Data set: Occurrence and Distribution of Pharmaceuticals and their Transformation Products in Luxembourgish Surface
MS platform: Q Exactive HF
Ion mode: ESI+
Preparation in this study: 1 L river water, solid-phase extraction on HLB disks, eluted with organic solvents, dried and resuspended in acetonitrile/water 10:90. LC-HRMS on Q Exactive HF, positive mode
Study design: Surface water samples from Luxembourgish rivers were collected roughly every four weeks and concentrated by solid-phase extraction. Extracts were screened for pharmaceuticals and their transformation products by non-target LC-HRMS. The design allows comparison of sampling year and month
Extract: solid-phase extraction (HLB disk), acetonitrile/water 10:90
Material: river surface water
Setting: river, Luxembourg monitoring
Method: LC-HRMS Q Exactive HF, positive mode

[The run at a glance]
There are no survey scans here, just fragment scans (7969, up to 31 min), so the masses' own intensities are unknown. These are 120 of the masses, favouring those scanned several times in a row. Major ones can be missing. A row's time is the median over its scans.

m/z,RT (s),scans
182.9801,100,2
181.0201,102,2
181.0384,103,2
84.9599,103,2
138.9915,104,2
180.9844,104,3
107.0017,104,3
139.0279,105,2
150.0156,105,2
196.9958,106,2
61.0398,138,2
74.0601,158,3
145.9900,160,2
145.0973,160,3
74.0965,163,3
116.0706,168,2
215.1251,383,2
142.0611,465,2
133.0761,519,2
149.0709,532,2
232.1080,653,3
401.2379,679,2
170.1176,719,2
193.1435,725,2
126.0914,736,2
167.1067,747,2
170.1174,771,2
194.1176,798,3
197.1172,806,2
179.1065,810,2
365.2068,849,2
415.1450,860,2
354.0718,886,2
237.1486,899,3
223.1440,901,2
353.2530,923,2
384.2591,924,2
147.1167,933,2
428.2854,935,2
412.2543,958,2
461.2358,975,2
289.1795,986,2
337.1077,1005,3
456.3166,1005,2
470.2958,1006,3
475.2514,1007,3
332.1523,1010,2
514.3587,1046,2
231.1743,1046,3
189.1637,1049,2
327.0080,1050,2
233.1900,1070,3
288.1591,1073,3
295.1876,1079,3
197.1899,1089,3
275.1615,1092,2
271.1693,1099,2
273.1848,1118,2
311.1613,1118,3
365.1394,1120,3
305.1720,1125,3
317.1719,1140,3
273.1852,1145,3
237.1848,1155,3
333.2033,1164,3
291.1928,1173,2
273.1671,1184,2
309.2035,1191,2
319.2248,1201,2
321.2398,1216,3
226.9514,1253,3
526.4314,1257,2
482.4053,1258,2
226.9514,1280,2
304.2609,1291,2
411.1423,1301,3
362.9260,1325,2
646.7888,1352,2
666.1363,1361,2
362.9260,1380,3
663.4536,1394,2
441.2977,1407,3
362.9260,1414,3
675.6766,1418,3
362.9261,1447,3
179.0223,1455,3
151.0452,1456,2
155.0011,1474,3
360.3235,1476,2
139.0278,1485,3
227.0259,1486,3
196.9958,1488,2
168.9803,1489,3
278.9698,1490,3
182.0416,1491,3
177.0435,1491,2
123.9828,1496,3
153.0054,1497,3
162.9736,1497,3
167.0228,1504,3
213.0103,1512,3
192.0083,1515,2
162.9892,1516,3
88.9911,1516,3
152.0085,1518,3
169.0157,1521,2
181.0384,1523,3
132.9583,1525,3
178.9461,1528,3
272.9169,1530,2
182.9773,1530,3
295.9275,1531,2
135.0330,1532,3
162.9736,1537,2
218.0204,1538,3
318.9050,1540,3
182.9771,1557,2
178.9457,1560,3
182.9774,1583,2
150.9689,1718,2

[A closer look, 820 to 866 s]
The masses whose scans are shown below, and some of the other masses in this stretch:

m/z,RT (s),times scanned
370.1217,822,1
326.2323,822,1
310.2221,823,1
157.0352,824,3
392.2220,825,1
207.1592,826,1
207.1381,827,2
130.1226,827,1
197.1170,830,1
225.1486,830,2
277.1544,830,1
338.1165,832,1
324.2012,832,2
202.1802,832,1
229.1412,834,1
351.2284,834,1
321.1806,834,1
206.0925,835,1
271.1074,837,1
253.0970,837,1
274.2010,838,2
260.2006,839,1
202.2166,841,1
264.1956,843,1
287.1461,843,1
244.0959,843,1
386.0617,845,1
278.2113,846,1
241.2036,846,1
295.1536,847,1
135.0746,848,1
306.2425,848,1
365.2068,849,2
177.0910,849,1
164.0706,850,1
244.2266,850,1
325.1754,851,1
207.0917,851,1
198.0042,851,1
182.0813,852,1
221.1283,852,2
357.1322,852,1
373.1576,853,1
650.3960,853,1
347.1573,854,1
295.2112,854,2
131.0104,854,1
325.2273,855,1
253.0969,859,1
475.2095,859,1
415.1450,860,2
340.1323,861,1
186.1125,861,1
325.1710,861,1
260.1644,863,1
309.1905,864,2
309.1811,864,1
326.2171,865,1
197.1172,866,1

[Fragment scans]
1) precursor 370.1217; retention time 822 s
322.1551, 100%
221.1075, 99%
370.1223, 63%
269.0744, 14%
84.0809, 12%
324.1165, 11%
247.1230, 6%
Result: Ion C19H20N3O3S+, likely [M+H]+ of C19H19N3O3S; structure open. Likely class: Benzothiazepines.
Candidates for C19H19N3O3S [M+H]+, with the chance of each:
O=C(O)CN1CCN(C2=Nc3ccccc3S(=O)c3ccccc32)CC1 (in silico) 0.22
something else 0.78

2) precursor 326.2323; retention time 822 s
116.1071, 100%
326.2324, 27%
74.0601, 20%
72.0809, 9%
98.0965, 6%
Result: Fragments: 116.1071 C6H14NO+, 98.0965 C6H12N+, 74.0601 C3H8NO+, 72.0809 C4H10N+. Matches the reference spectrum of Bisoprolol. Formula C18H31NO4, ion [M+H]+, structure CC(C)NCC(O)COc1ccc(COCCOC(C)C)cc1. Compound class: Benzene and substituted derivatives.

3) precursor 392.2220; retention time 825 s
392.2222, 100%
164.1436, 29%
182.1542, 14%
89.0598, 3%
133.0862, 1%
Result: Ion formula C25H30NO3+; adduct and structure open. Likely class: Benzene and substituted derivatives.

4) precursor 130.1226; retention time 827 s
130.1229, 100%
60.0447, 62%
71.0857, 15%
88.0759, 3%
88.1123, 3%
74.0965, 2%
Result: Ion formula C7H16NO+; adduct and structure open.

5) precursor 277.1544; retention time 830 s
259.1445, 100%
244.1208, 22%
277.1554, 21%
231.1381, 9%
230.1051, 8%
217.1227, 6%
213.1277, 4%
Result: Peaks explained: 259.1445 C15H19N2O2+, 217.1227 C14H17O2+. Ion C15H21N2O3+, likely [M+H]+ of C15H20N2O3; structure open.

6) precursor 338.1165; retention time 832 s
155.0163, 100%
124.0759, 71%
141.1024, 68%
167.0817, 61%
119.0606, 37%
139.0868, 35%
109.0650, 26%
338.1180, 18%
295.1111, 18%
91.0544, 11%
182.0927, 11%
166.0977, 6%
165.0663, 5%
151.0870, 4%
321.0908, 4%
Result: Fragment formulas: 155.0163 C7H7O2S+, 141.1024 C7H13N2O+, 124.0759 C7H10NO+. Level 3: related to the [M+H]+ ion of Gliclazide, Cc1ccc(S(=O)(=O)NC(=O)NN2CC3CCCC3C2)cc1, with +O -H2 (+13.9793 Da). Ion C15H20N3O4S+, neutral C15H19N3O4S. Reads as CH2 oxidized to a carbonyl. The link is tentative.

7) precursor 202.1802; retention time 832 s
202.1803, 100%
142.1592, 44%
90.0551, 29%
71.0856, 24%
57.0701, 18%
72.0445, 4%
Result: Fragment formulas: 142.1592 C9H20N+, 90.0551 C3H8NO2+, 71.0856 C5H11+, 57.0701 C4H9+. Ion C11H24NO2+, likely [M+H]+ of C11H23NO2; structure open. Likely class: Carboxylic acids and derivatives.

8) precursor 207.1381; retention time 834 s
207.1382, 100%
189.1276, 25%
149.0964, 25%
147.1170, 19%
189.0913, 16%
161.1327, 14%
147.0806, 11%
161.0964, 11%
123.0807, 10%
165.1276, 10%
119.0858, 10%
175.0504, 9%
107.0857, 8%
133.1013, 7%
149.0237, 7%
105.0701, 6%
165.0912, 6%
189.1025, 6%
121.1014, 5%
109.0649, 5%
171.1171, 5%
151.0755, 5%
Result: Ion formula C13H19O2+; adduct and structure open.

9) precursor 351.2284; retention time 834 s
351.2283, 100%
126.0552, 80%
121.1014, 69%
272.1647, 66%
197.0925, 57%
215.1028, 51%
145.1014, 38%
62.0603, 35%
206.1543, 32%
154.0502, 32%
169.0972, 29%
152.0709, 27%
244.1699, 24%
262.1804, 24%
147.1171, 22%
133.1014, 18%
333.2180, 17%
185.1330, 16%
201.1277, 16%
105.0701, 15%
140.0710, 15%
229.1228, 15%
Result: C19H31N2O4+ fits the precursor's mass; [M+H]+ of C19H30N2O4. Structure not assigned.

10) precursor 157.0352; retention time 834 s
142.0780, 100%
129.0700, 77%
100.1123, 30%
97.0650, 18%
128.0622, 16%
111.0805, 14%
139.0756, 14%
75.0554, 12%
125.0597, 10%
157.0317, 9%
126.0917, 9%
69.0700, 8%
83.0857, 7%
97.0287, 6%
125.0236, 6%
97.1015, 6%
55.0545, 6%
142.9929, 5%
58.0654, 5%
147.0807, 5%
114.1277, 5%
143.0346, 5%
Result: Best ion formula, uncertain: C4H13O2S2+. Another ion of the same compound would help confirm this.

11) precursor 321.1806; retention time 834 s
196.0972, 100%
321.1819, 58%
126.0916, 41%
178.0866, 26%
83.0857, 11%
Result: Fragments: 196.0972 C10H14NO3+, 178.0866 C10H12NO2+, 126.0916 C7H12NO+, 83.0857 C6H11+. Best ion formula, uncertain: C17H25N2O4+.

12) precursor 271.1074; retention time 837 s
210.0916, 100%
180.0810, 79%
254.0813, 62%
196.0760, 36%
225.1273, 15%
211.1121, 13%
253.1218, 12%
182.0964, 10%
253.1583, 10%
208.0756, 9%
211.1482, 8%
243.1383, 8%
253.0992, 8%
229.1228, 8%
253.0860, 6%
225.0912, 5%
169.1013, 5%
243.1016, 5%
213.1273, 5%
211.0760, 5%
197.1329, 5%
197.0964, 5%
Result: Ion C15H15N2O3+, likely [M+H]+ of C15H14N2O3; structure open.
Candidates for C15H14N2O3 [M+H]+, with the chance of each:
10,11-Dihydro-10,11-dihydroxycarbamazepine, NC(=O)N1c2ccccc2C(O)C(O)c2ccccc21 0.37
something else 0.63

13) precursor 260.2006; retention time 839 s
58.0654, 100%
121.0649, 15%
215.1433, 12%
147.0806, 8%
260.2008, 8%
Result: C17H27NO2, seen as [M+H-H2O]+. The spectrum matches Venlafaxine, COc1ccc(C(CN(C)C)C2(O)CCCCC2)cc1 (MSI level 2). Class: Benzenoids / Phenol ethers.

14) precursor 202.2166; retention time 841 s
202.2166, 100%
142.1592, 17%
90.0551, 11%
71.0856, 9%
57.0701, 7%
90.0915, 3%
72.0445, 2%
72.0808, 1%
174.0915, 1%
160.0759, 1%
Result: Assigned product ions: 142.1592 C9H20N+, 71.0856 C5H11+, 57.0701 C4H9+. Ion C12H28NO+, likely [M+H]+ of C12H27NO; structure open.

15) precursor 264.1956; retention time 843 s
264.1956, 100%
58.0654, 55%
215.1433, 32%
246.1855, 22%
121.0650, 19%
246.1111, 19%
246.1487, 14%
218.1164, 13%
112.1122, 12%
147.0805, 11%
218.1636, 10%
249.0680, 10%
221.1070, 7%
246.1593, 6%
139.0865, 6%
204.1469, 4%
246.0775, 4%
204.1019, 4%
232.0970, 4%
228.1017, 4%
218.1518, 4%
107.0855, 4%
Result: Losses from the precursor: H2O to 246.1855. Assigned product ions: 246.1855 C16H24NO+, 215.1433 C15H19O+, 147.0805 C10H11O+, 121.0650 C8H9O+, 112.1122 C7H14N+, 58.0654 C3H8N+. Ion C16H26NO2+, likely [M+H]+ of C16H25NO2; structure open.

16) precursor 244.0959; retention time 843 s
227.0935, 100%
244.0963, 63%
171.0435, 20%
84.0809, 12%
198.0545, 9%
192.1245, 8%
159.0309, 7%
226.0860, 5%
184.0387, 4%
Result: Ion C9H15ClN5O+, likely [M+H]+ of C9H14ClN5O; structure open.
Candidates for C9H14ClN5O [M+H]+, with the chance of each:
N=c1nc(N2CCCCC2)c(Cl)c(N)n1O (in silico) 0.14
something else 0.86

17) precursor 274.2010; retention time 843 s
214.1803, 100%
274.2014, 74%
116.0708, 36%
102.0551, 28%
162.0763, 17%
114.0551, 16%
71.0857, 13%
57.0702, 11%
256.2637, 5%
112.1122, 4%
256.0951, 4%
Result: Ion C14H28NO4+, likely [M+H]+ of C14H27NO4; structure open. Likely class: Carboxylic acids and derivatives.
Candidates for C14H27NO4 [M+H]+, with the chance of each:
3-[2-carboxyethyl(octyl)amino]propanoic acid, CCCCCCCCN(CCC(=O)O)CCC(=O)O 0.36
3-[2-carboxyethyl(2-ethylhexyl)amino]propanoic acid, CCCCC(CC)CN(CCC(=O)O)CCC(=O)O 0.18
something else 0.46

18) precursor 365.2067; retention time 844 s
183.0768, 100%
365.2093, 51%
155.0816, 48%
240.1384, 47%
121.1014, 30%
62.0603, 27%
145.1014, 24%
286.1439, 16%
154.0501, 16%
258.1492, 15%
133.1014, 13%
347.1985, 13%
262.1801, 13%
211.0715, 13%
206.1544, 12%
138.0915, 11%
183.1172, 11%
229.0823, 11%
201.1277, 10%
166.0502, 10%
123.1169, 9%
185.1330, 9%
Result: Assigned product ions: 240.1384 C16H18NO+, 183.0768 C8H11N2O3+, 155.0816 C7H11N2O2+, 145.1014 C11H13+, 121.1014 C9H13+, 62.0603 C2H8NO+. C19H29N2O5+ fits the precursor's mass; [M+H]+ of C19H28N2O5. Structure not assigned.

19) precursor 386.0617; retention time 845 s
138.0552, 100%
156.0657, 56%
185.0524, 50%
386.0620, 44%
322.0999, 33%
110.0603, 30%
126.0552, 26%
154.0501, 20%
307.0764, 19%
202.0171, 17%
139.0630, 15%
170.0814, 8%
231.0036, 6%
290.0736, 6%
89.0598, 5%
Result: Ion C15H14F2N3O5S+, likely [M+H]+ of C15H13F2N3O5S; structure open. Likely class: Benzimidazoles.
Candidates for C15H13F2N3O5S [M+H]+, with the chance of each:
COc1c(CS(=O)(=O)c2nc3ccc(OC(F)F)cc3[nH]2)[nH]ccc1=O (in silico) 0.18
something else 0.82

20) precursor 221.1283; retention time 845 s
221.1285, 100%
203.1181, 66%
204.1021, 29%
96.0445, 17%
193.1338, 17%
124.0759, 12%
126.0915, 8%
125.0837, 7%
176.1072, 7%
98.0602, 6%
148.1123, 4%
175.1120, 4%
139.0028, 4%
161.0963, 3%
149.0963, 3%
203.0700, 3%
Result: Fragment formulas: 204.1021 C12H14NO2+, 203.1181 C12H15N2O+, 96.0445 C5H6NO+. Ion C12H17N2O2+, likely [M+H]+ of C12H16N2O2; structure open.

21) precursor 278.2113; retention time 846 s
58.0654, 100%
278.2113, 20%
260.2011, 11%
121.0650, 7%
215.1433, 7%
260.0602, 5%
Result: The precursor loses H2O (water) to 260.2011. Characteristic ions: 58.0654 dimethyliminium. Putatively Venlafaxine (C17H27NO2, [M+H]+): COc1ccc(C(CN(C)C)C2(O)CCCCC2)cc1 Could also be Zenidolol (Cc1ccc(OCC(O)C(C)NC(C)C)c2c1CCC2). Belongs to Benzenoids / Phenol ethers.

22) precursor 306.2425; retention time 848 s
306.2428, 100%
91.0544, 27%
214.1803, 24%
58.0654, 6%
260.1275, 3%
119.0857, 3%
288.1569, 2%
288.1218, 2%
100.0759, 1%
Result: Ion formula C19H32NO2+; adduct and structure open.

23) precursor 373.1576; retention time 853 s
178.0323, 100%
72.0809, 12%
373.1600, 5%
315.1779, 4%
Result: [M+H]+ of C20H24N2O3S: Desacetyldiltiazem, COc1ccc(C2Sc3ccccc3N(CCN(C)C)C(=O)C2O)cc1. Likely class: Benzothiazepines.
Candidates for C20H24N2O3S [M+H]+, with the chance of each:
Desacetyldiltiazem, COc1ccc(C2Sc3ccccc3N(CCN(C)C)C(=O)C2O)cc1 0.99
something else 0.01

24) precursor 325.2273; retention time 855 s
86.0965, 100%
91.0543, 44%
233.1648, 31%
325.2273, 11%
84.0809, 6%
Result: Assigned ions: 233.1648 C14H21N2O+, 91.0543 C7H7+, 86.0965 C5H12N+, 84.0809 C5H10N+. Putatively Denatonium (C21H29N2O, [M]+): CC[N+](CC)(CC(=O)Nc1c(C)cccc1C)Cc1ccccc1. Class: Carboxylic acids and derivatives.

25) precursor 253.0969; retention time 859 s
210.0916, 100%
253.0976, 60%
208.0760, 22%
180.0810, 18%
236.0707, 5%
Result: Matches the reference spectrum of 2-Hydroxycarbamazepine. Formula C15H12N2O2, ion [M+H]+, structure N1(C(N)=O)c2ccccc2C=Cc2cc(O)ccc21. The spectrum does not separate it from 3-Hydroxycarbamazepine (NC(=O)N1c2ccccc2C=Cc2ccc(O)cc21). (Benzazepines)

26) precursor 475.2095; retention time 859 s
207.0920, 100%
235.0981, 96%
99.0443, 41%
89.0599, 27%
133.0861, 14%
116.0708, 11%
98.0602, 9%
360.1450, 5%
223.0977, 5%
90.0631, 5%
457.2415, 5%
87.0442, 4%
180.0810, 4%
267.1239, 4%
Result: Fragments: 235.0981 C14H11N4+, 207.0920 C14H11N2+. Ion C25H27N6O4+, likely [M+H]+ of C25H26N6O4; structure open.

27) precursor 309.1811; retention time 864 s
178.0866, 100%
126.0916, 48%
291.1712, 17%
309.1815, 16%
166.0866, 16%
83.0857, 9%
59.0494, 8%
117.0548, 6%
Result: Fragment formulas: 291.1712 C16H23N2O3+, 178.0866 C10H12NO2+, 166.0866 C9H12NO2+, 126.0916 C7H12NO+. Ion formula C16H25N2O4+; adduct and structure open.

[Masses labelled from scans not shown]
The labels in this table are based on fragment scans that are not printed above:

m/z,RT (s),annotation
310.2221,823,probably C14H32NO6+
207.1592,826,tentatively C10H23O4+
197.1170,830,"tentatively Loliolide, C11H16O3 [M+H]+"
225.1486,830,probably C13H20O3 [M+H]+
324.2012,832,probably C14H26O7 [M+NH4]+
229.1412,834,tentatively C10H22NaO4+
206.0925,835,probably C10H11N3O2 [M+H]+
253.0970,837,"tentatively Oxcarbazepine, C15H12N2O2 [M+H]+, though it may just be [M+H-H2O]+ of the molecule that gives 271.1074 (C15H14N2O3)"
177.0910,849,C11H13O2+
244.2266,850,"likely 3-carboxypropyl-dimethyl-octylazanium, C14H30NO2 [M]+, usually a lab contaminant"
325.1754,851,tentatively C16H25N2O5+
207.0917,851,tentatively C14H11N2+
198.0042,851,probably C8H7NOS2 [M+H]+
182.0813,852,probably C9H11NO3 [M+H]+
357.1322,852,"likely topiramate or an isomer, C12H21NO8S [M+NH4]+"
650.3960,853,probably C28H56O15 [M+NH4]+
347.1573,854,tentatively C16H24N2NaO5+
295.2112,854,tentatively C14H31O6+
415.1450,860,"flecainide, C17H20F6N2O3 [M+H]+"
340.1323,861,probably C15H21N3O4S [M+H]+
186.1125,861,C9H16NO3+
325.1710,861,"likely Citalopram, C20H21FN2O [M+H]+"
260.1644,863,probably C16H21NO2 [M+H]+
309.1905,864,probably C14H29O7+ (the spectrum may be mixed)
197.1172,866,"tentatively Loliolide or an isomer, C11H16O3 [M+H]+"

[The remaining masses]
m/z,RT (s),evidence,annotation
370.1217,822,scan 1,probably C19H19N3O3S [M+H]+
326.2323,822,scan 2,"putatively Bisoprolol, C18H31NO4 [M+H]+"
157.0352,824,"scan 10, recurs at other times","tentatively C4H13O2S2+ (perhaps background, or a peak's tail)"
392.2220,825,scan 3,C25H30NO3+
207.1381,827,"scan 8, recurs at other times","C13H19O2+ (perhaps background, or a peak's tail)"
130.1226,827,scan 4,C7H16NO+
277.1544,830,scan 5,probably C15H20N2O3 [M+H]+
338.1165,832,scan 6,probably C15H19N3O4S [M+H]+
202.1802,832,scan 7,probably C11H23NO2 [M+H]+
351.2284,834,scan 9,probably C19H30N2O4 [M+H]+
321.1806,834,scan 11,tentatively C17H25N2O4+
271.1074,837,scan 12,probably C15H14N2O3 [M+H]+
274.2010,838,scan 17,probably C14H27NO4 [M+H]+
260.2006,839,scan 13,"putatively Venlafaxine, C17H27NO2 [M+H-H2O]+"
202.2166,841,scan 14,probably C12H27NO [M+H]+
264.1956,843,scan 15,probably C16H25NO2 [M+H]+
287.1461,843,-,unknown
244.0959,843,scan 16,probably C9H14ClN5O [M+H]+
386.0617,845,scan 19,probably C15H13F2N3O5S [M+H]+
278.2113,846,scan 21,"putatively Venlafaxine or an isomer, C17H27NO2 [M+H]+"
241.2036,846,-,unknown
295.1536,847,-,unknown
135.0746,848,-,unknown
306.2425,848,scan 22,C19H32NO2+
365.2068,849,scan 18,probably C19H28N2O5 [M+H]+
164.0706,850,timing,probably [M+H-H2O]+ of the molecule that gives 182.0813 (C9H11NO3)
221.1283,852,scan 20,probably C12H16N2O2 [M+H]+
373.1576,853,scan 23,"Desacetyldiltiazem, C20H24N2O3S [M+H]+"
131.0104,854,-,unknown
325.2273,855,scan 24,"putatively Denatonium, C21H29N2O [M]+, usually a lab contaminant"
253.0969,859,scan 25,"putatively 2-Hydroxycarbamazepine or an isomer, C15H12N2O2 [M+H]+"
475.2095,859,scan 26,probably C25H26N6O4 [M+H]+
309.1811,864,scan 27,C16H25N2O4+
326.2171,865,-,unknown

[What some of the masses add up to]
- At 852 s, 2 masses probably come from one molecule, C9H11NO3: 182.0813 [M+H]+ and 164.0706 [M+H-H2O]+.